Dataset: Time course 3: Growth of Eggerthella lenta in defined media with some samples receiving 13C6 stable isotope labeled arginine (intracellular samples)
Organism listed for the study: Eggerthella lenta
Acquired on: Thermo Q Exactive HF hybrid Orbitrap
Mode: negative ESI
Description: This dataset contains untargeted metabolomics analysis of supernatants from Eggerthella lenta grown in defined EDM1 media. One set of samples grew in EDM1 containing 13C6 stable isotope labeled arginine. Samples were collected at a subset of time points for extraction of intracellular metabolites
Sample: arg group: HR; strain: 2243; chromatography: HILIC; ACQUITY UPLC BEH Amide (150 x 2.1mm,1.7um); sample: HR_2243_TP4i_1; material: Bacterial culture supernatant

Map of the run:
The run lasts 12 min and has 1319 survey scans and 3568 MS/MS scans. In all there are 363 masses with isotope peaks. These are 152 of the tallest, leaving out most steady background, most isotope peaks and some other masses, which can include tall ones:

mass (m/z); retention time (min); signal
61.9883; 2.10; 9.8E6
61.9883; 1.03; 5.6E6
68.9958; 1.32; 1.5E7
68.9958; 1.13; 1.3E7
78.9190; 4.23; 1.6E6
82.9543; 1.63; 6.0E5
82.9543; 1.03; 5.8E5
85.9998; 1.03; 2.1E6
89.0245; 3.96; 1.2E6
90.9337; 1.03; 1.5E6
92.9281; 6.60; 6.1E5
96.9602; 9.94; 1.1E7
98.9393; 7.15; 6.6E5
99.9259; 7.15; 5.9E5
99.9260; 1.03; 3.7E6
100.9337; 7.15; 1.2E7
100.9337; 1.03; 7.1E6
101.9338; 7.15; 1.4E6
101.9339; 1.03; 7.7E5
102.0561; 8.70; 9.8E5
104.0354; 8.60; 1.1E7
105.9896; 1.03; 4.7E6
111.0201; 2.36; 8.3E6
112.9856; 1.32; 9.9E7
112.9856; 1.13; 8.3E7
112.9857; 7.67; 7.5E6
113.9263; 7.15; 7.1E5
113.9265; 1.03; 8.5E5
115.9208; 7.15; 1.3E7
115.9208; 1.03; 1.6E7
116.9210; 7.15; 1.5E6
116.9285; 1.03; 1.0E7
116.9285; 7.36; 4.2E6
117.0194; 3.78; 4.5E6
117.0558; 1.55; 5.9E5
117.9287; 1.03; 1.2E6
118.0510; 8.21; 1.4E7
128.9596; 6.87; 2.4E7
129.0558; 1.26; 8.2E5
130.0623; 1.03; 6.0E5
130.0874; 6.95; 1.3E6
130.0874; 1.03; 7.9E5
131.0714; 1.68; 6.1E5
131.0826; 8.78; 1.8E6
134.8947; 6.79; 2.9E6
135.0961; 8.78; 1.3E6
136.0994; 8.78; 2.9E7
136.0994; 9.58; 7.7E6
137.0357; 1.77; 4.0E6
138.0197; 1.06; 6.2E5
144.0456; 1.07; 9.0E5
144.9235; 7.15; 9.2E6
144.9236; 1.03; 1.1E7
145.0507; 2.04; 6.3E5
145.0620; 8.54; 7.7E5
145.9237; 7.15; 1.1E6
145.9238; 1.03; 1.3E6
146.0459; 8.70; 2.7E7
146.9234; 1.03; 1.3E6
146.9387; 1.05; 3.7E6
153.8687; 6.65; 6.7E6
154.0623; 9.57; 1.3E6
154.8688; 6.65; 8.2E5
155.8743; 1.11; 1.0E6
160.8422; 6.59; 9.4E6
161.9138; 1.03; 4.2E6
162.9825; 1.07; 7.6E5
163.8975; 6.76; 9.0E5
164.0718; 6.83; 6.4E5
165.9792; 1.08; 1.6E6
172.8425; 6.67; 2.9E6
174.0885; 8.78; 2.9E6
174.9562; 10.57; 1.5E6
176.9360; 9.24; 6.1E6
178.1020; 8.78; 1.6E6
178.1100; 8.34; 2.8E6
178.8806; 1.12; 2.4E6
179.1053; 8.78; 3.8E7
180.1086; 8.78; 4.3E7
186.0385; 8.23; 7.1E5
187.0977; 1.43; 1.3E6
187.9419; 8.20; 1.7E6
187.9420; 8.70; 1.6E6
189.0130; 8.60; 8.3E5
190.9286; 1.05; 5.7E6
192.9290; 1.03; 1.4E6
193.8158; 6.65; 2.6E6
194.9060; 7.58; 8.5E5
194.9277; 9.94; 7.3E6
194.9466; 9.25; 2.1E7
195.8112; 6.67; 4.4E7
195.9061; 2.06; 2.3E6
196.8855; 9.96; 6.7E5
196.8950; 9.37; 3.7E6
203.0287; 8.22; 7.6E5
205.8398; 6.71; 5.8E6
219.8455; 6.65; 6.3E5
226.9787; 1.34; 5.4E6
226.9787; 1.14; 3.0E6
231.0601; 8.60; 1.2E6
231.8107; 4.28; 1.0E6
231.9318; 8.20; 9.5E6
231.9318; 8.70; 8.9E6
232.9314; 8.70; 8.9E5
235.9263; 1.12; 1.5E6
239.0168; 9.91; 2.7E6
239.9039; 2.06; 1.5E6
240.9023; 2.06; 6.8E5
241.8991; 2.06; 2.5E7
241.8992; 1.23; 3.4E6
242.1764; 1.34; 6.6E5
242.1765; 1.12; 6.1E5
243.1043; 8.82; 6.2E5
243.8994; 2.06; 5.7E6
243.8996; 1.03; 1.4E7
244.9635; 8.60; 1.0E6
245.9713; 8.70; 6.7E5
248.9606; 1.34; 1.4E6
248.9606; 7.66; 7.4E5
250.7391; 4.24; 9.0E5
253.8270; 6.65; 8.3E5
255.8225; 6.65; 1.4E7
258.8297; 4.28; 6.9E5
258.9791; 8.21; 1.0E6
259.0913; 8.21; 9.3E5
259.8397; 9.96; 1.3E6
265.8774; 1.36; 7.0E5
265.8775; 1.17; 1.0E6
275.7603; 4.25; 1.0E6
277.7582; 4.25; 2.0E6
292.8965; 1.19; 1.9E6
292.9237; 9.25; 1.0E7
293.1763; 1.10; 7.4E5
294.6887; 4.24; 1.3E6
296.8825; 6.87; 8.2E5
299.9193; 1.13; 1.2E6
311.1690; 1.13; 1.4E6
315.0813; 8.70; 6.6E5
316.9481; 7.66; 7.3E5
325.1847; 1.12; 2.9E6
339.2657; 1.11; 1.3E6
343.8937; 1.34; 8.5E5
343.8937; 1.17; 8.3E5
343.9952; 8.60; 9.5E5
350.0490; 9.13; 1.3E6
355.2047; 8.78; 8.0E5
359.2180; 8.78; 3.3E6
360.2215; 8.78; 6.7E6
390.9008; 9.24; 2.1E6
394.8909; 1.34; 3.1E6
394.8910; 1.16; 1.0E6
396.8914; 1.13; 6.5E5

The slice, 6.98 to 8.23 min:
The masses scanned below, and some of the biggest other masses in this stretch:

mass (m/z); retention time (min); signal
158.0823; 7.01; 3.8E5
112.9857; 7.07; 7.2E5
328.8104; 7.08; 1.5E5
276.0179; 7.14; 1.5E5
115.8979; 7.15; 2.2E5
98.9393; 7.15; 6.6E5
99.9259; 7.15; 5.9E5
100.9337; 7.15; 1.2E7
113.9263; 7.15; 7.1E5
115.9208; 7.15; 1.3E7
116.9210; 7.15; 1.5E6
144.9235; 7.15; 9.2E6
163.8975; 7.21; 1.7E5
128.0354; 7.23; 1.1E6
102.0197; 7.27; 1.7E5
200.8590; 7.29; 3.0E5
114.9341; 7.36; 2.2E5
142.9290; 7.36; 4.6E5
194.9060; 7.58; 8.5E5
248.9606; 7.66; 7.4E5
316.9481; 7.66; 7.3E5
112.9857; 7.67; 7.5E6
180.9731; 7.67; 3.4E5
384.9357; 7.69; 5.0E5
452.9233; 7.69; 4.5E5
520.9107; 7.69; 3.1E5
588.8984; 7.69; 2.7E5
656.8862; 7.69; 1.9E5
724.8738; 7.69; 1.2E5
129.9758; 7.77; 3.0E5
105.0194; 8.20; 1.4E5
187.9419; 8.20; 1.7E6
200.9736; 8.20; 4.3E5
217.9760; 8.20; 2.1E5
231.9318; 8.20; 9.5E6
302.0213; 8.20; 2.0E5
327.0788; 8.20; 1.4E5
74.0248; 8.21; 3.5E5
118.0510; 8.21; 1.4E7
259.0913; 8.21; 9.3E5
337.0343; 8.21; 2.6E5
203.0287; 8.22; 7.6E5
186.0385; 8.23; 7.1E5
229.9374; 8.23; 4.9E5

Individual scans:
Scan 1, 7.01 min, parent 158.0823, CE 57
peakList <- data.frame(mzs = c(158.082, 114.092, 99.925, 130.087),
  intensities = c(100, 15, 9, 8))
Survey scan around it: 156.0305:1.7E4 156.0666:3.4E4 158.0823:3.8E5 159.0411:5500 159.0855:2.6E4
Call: C7H12NO3-; most likely C7H13NO3 as [M-H]-. No structure assigned. Estimated probability 0.99.
Possible structures for C7H13NO3 [M-H]- (probability):
3-amino-5-methyl-2-oxohexanoic acid, CC(C)CC(N)C(=O)C(=O)O 0.09
2-formamido-4-methylpentanoic acid, CC(C)CC(NC=O)C(=O)O 0.09
2-formamido-3-methylpentanoic acid, CCC(C)C(NC=O)C(=O)O 0.06
3-amino-4-methyl-2-oxohexanoic acid, CCC(C)C(N)C(=O)C(=O)O 0.05
2-(2-methylbutylamino)-2-oxoacetic acid, CCC(C)CNC(=O)C(=O)O 0.05
something else 0.66
Peak assignments:
114.092 C6H12NO-
130.087 C6H12NO2-
158.082 precursor

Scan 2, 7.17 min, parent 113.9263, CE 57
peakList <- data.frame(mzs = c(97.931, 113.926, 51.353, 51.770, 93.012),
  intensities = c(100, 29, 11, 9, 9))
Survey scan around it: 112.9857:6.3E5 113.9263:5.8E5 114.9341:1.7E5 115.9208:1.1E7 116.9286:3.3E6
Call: Reads as inorganic or metal-containing ion. A better scan would help confirm this. Estimated probability 0.78.

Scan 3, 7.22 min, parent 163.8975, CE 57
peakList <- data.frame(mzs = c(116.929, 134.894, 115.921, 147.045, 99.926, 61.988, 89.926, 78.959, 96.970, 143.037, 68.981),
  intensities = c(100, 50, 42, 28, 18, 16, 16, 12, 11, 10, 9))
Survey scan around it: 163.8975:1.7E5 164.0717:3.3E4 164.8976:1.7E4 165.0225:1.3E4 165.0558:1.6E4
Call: Reads as inorganic or metal-containing ion. Estimated probability 0.80.

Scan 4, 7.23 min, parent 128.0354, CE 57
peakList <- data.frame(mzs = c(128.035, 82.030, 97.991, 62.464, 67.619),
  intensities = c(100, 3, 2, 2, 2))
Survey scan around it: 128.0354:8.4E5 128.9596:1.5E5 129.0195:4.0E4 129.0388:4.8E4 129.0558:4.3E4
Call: Ion formula C5H6NO3-; adduct and structure open. A better scan would help confirm this.

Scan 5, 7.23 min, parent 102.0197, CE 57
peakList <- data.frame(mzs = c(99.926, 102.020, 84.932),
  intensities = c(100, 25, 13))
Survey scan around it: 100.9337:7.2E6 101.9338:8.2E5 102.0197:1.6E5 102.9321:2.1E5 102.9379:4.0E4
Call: Ion formula C3H4NO3-; adduct and structure open. A better scan would help confirm this. The spectrum may be mixed.

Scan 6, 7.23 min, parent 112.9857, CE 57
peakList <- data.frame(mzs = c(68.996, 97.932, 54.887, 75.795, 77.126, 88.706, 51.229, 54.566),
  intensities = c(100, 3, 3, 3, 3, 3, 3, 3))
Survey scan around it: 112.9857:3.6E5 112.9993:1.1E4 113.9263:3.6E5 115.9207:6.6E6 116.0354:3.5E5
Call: Likely Trifluoroacetic acid, O=C(O)C(F)(F)F (C2HF3O2, [M-H]-). Estimated probability 0.82. Class: Carboxylic acids and derivatives.
Possible structures for C2HF3O2 [M-H]- (probability):
Trifluoroacetic acid, O=C(O)C(F)(F)F 0.82
something else 0.18
Peak assignments:
68.996 CF3-

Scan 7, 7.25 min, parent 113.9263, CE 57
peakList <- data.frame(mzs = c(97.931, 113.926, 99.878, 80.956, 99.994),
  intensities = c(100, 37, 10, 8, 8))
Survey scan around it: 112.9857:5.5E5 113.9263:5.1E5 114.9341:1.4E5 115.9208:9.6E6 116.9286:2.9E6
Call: Reads as inorganic or metal-containing ion. Estimated probability 0.65.

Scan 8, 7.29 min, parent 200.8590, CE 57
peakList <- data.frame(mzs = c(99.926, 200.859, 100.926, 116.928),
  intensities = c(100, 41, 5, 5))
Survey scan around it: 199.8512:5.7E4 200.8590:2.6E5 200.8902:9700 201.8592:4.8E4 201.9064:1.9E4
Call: Reads as inorganic or metal-containing ion. Estimated probability 0.80.

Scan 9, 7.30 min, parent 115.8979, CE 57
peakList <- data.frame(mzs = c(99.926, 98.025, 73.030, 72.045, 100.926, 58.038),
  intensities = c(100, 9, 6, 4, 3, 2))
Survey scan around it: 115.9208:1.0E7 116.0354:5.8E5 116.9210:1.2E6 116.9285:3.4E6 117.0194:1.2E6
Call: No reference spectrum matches. Formula: undetermined. The spectrum may be mixed.

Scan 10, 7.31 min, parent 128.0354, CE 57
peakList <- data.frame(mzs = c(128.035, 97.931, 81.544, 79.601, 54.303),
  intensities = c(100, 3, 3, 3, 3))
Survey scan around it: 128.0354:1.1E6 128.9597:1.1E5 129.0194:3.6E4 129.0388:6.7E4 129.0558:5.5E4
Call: Ion formula C5H6NO3-; adduct and structure open. A better scan would help confirm this.

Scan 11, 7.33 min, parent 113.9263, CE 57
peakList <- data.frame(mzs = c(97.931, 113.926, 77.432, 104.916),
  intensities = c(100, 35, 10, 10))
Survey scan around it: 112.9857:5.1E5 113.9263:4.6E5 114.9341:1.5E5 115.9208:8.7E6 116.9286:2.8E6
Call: Reads as inorganic or metal-containing ion. A better scan would help confirm this. Estimated probability 0.78.

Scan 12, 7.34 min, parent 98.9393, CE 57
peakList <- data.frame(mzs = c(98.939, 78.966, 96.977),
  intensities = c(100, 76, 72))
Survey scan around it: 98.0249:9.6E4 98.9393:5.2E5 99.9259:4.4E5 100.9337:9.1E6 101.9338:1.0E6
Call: Reads as inorganic or metal-containing ion. A better scan would help confirm this. Estimated probability 0.78.

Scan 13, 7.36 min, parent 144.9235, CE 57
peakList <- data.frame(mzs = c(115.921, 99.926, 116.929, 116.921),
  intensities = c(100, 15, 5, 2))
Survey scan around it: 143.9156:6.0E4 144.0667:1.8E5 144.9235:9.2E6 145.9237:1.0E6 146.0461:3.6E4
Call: Reads as inorganic or metal-containing ion. Estimated probability 0.80.

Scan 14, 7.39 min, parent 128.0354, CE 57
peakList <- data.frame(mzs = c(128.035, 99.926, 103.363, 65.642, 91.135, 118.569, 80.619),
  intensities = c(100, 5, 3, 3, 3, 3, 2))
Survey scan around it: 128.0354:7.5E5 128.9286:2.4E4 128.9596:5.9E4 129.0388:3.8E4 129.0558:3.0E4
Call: Ion formula C5H6NO3-; adduct and structure open. A better scan would help confirm this.

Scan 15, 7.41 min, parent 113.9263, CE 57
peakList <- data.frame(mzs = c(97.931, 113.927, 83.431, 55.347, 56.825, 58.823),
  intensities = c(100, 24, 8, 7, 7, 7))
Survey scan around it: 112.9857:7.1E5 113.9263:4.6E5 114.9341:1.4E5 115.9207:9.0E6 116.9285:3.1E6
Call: Reads as inorganic or metal-containing ion. A better scan would help confirm this. Estimated probability 0.72.

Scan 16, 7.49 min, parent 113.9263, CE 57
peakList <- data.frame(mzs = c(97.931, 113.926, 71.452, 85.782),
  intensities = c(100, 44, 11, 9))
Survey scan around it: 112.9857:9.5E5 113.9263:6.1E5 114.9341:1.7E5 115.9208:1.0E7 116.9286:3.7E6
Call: Reads as inorganic or metal-containing ion. A better scan would help confirm this. Estimated probability 0.78.

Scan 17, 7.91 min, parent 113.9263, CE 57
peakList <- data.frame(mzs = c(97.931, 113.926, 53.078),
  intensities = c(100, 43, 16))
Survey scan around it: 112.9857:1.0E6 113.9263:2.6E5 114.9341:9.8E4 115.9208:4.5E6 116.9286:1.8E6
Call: Reads as inorganic or metal-containing ion. A better scan would help confirm this. Estimated probability 0.78.

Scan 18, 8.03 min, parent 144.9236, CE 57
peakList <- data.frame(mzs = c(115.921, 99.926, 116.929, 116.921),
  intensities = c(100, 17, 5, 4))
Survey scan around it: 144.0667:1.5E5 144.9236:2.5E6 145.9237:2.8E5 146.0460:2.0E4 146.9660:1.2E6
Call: Reads as inorganic or metal-containing ion. Estimated probability 0.80.

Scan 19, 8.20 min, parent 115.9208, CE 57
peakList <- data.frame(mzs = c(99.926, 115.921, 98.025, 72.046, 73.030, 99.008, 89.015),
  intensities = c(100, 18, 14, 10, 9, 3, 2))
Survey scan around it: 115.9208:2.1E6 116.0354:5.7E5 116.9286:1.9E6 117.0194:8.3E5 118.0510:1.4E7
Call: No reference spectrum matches. Formula: undetermined.

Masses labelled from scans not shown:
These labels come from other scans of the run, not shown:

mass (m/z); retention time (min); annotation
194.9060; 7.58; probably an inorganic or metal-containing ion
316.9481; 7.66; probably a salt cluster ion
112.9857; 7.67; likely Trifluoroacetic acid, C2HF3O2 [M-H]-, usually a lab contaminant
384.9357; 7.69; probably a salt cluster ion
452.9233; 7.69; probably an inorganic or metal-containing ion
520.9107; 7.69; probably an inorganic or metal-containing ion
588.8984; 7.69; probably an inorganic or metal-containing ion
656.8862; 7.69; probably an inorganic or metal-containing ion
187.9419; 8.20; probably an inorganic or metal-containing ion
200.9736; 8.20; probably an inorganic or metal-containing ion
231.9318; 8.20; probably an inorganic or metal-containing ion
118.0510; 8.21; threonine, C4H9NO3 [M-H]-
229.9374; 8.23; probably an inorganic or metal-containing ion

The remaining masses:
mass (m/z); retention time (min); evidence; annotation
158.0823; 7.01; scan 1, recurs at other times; probably C7H13NO3 [M-H]- (perhaps background, or a peak's tail)
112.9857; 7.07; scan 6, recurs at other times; likely Trifluoroacetic acid, C2HF3O2 [M-H]-, usually a lab contaminant (perhaps background, or a peak's tail)
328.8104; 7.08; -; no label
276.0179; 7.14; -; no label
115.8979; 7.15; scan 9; no label
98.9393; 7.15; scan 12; probably an inorganic or metal-containing ion
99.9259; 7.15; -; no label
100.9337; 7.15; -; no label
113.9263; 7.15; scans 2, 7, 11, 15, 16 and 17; probably an inorganic or metal-containing ion
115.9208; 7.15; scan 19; no label
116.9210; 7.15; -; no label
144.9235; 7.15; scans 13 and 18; probably an inorganic or metal-containing ion
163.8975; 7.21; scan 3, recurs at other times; probably an inorganic or metal-containing ion (perhaps background, or a peak's tail)
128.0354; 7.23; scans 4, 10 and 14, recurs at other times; probably C5H6NO3- (perhaps background, or a peak's tail)
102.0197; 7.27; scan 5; probably C3H4NO3- (the spectrum may be mixed)
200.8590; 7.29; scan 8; probably an inorganic or metal-containing ion
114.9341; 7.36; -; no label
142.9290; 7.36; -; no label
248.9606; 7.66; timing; probably [2M+Na-2H]- of the molecule that gives 112.9857 (likely Trifluoroacetic acid), usually a lab contaminant
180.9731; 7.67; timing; probably [M-H+HCOONa]- of the molecule that gives 112.9857 (likely Trifluoroacetic acid), usually a lab contaminant
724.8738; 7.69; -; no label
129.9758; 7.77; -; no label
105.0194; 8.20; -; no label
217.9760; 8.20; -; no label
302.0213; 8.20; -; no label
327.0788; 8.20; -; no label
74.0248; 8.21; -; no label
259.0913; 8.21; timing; probably [2M+Na-2H]- of the molecule that gives 118.0510 (threonine)
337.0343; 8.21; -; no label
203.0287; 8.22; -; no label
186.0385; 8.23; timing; probably [M-H+HCOONa]- of the molecule that gives 118.0510 (threonine)

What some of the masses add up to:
- At 7.67 min, 3 masses probably come from one molecule, likely Trifluoroacetic acid (C2HF3O2), usually a lab contaminant: 112.9857 [M-H]-, 180.9731 [M-H+HCOONa]- and 248.9606 [2M+Na-2H]-.
- At 8.21 min, 3 masses probably come from one molecule, threonine (C4H9NO3): 118.0510 [M-H]-, 186.0385 [M-H+HCOONa]- and 259.0913 [2M+Na-2H]-.